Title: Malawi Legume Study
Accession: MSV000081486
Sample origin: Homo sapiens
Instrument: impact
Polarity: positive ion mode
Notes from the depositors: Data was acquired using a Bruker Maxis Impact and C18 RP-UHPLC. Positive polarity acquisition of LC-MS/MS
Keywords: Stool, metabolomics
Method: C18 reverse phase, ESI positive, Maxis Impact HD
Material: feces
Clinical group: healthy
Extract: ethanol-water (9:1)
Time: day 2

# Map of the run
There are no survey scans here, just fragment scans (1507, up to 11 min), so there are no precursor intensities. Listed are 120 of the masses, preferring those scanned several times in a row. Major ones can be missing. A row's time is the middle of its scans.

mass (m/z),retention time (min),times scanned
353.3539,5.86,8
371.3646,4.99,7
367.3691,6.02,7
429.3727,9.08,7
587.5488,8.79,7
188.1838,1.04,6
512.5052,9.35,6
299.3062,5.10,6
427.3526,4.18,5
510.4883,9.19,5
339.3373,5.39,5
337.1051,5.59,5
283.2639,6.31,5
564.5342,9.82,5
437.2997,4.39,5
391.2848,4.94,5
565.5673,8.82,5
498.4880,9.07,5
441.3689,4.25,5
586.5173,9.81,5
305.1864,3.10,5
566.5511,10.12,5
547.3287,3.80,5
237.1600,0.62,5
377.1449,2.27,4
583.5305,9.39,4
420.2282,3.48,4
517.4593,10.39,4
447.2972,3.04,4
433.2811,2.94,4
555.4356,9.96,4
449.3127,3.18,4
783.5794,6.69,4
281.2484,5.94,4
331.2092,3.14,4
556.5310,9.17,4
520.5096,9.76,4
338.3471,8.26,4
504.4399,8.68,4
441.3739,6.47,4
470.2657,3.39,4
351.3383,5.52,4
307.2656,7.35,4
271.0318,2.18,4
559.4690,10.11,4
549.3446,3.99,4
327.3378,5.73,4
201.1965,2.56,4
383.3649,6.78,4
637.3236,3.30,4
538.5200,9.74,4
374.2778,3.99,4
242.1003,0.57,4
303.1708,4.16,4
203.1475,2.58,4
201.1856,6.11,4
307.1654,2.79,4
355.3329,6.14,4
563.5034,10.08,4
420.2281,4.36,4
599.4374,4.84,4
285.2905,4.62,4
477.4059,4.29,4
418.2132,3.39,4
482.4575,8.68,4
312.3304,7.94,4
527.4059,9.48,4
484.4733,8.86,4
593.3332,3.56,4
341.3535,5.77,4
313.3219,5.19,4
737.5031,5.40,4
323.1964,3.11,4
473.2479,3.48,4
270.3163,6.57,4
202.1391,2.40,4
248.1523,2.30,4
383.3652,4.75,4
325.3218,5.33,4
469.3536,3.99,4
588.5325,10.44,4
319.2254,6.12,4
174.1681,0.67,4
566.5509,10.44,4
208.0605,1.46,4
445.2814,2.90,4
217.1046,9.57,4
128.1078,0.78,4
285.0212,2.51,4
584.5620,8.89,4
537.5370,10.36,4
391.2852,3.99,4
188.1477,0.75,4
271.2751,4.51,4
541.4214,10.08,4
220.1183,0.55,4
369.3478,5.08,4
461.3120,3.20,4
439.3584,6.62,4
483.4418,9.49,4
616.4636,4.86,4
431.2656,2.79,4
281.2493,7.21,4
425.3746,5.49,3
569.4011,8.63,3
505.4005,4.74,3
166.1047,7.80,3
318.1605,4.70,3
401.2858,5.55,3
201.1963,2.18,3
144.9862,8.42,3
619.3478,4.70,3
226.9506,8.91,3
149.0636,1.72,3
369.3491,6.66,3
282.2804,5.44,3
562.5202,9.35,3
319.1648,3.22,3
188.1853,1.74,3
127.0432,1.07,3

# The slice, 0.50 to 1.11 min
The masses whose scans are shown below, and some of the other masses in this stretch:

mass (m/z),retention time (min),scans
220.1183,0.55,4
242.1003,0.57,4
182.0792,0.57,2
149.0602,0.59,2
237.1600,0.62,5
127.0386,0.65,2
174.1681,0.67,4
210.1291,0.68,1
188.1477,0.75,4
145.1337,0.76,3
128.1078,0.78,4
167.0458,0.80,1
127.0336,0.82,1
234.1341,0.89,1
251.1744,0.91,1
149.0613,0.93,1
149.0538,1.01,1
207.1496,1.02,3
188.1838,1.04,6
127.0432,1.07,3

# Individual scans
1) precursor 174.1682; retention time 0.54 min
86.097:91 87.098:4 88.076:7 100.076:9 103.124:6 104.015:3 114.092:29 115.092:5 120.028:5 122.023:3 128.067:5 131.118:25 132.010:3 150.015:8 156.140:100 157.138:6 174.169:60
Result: No confident formula. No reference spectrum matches.

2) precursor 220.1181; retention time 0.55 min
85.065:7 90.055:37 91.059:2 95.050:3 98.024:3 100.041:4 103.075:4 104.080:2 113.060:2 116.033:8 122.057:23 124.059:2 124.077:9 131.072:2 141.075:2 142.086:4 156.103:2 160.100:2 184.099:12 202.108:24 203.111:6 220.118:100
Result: Tentative: pantothenic acid (C9H17NO5, [M+H]+), CC(C)(CO)C(O)C(=O)NCCC(=O)O, or a close isomer. Compound class: Organooxygen compounds.
Peak formulas, by exact mass: 85.065: C5H9O+; 90.055: C3H8NO2+; 95.050: C6H7O+; 98.024: C4H4NO2+; 103.075: C5H11O2+; 113.060: C6H9O2+; 124.077: C7H10NO+; 142.086: C7H12NO2+ loss of C2H6O3; 156.103: C8H14NO2+ loss of CH2O2 + H2O; 202.108: C9H16NO4+ loss of H2O; 220.118: C9H18NO5+ (precursor)

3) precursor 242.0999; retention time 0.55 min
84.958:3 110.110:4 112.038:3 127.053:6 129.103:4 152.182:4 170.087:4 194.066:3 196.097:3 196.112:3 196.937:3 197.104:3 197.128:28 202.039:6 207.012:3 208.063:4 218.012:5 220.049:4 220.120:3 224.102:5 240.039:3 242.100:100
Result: Appears at about the same time as scan 2, and the two masses fit one molecule, C9H17NO5, as [M+H]+ there and [M+Na]+ here. So this ion is probably C9H17NNaO5+.

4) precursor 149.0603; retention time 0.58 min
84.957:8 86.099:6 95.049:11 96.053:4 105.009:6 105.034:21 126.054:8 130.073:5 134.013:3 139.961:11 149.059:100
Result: Likely formula C9H8O2 ([M+H]+, ion C9H9O2+).

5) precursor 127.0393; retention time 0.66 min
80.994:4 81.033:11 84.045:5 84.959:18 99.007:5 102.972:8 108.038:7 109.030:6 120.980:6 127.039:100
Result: Ion formula C6H7O3+; adduct and structure open.

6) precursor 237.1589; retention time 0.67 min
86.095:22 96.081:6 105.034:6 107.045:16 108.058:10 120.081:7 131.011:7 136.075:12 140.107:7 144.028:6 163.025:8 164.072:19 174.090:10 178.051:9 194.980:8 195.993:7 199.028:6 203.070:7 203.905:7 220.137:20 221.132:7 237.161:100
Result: Best ion formula, uncertain: C13H21N2O2+. A better scan would help confirm this.

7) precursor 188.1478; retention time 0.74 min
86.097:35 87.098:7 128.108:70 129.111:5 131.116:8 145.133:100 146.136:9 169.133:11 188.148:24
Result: Small ions: 86.097 C5H12N+. Possible markers: 86.097 (leucine or isoleucine immonium). No confident formula. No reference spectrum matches.

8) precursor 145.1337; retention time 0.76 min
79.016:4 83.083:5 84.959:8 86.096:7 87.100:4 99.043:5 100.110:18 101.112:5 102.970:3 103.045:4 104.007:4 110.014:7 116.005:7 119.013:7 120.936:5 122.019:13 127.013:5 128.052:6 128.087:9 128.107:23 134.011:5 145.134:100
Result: Ion formula C7H17N2O+; adduct and structure open.

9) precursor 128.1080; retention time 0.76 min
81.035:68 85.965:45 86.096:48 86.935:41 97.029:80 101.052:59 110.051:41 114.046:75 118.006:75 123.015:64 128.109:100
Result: Ion formula C7H14NO+; adduct and structure open. A better scan would help confirm this.

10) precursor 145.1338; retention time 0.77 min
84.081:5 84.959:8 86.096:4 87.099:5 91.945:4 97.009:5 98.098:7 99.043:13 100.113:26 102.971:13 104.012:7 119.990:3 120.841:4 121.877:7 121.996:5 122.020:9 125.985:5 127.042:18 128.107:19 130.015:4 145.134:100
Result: Likely formula C7H16N2O ([M+H]+, ion C7H17N2O+).

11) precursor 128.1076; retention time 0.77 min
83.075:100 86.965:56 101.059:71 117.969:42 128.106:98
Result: Appears at about the same time as scan 10, and together they fit one molecule, C7H16N2O, as [M+H]+ there and [M+H-NH3]+ here. So this ion is probably C7H14NO+.

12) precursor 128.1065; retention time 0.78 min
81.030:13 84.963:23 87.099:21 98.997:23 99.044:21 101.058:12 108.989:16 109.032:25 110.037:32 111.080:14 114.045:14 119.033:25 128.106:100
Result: Appears at about the same time as scan 10, and the two masses fit one molecule, C7H16N2O, as [M+H]+ there and [M+H-NH3]+ here. That would make the ion C7H14NO+.

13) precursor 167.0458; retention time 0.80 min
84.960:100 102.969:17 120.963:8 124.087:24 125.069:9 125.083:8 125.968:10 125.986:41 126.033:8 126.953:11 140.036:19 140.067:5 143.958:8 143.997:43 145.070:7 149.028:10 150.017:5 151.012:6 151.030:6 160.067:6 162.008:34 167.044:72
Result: Precursor loses HCN to 140.036. No confident formula. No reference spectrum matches.

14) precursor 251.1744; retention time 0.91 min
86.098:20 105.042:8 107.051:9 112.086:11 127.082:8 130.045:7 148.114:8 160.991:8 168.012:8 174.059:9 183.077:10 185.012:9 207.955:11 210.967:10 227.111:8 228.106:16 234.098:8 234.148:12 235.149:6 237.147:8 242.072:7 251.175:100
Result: Ion formula C14H23N2O2+; adduct and structure open. A better scan would help confirm this.

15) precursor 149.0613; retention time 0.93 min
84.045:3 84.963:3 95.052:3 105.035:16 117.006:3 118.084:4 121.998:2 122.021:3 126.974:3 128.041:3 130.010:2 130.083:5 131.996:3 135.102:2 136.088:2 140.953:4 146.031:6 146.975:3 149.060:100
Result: No confident formula. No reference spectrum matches.

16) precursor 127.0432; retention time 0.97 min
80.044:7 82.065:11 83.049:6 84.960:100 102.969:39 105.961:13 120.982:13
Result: Likely inorganic or metal-containing ion. (p = 0.80)

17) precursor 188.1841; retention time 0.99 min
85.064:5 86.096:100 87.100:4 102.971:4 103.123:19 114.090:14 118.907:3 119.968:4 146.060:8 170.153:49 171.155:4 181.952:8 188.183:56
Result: No confident formula. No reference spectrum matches.

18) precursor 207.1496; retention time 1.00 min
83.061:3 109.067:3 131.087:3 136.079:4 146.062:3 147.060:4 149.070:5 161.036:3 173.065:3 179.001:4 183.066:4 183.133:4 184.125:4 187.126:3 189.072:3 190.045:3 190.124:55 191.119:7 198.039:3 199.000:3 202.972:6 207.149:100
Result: Best ion formula, uncertain: C12H19N2O+. (p = 0.64).
Peak formulas, by exact mass: 83.061: C4H7N2+; 190.124: C12H16NO+ loss of NH3; 191.119: C11H15N2O+ loss of CH4; 207.149: C12H19N2O+ (precursor)

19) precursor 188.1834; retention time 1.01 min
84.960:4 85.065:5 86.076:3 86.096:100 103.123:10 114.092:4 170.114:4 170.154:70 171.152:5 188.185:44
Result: No confident formula. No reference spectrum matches.

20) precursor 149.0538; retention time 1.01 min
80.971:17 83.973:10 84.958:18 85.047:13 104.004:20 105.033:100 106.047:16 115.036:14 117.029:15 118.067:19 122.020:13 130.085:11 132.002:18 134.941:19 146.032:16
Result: Precursor loses CH4O to 117.029, HNCO to 106.047. No confident formula. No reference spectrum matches.

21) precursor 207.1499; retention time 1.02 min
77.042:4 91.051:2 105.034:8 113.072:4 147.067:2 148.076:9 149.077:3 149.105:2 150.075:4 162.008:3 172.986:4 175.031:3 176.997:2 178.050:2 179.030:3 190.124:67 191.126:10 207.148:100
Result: Ion formula C12H19N2O+; adduct and structure open. A better scan would help confirm this.

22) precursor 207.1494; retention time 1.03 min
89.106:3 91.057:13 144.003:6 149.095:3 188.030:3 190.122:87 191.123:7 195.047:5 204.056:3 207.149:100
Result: Likely formula C12H18N2O ([M+H]+, ion C12H19N2O+). (p = 0.93). Likely class: Benzene and substituted derivatives. A better scan would help confirm this.
Ranked candidates for C12H18N2O [M+H]+: N-(4-aminobutyl)-2-phenylacetamide, NCCCCNC(=O)Cc1ccccc1 (in silico) (0.20); none of these (0.80)
Peak formulas, by exact mass: 190.122: C12H16NO+ loss of NH3; 207.149: C12H19N2O+ (precursor)

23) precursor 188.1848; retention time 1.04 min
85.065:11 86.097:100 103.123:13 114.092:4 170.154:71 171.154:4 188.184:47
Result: Small ions: 103.123 C5H15N2+. No confident formula. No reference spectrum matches.

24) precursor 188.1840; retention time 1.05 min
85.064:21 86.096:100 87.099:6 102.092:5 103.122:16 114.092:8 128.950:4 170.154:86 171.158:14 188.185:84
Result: No confident formula. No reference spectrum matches.

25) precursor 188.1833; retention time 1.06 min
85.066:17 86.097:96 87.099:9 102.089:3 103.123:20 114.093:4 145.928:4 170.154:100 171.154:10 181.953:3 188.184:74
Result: No confident formula. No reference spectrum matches.

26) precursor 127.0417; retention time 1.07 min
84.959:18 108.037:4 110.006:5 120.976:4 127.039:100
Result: Likely inorganic or metal-containing ion. A better scan would help confirm this. (p = 0.68)

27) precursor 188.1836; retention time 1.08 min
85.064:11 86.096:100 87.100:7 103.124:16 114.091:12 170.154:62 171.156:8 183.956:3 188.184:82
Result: No confident formula. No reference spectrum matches.

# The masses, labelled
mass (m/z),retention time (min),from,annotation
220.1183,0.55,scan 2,"tentatively pantothenic acid or an isomer, C9H17NO5 [M+H]+"
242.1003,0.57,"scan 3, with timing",probably [M+Na]+ of the molecule that gives 220.1183 (tentatively pantothenic acid or an isomer)
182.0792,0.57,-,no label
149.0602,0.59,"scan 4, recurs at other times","probably C9H8O2 [M+H]+ (perhaps background, or a peak's tail)"
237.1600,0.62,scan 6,tentatively C13H21N2O2+
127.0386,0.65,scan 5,probably C6H7O3+
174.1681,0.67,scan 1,no label
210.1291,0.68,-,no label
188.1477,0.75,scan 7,no label
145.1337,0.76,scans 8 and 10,probably C7H16N2O [M+H]+
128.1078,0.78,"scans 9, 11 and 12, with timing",probably [M+H-NH3]+ of the molecule that gives 145.1337 (C7H16N2O)
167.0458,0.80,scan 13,no label
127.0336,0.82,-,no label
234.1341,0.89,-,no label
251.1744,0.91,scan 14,probably C14H23N2O2+
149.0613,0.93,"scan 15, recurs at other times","no label (perhaps background, or a peak's tail)"
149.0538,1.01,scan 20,no label
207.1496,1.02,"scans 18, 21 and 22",probably C12H18N2O [M+H]+
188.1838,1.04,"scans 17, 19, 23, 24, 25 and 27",no label
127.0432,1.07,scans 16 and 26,probably an inorganic or metal-containing ion

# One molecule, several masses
- At 0.55 min, 2 masses probably come from one molecule, tentatively pantothenic acid or an isomer (C9H17NO5): 220.1183 [M+H]+ and 242.1003 [M+Na]+.
- At 0.76 min, 2 masses probably come from one molecule, C7H16N2O: 145.1337 [M+H]+ and 128.1078 [M+H-NH3]+.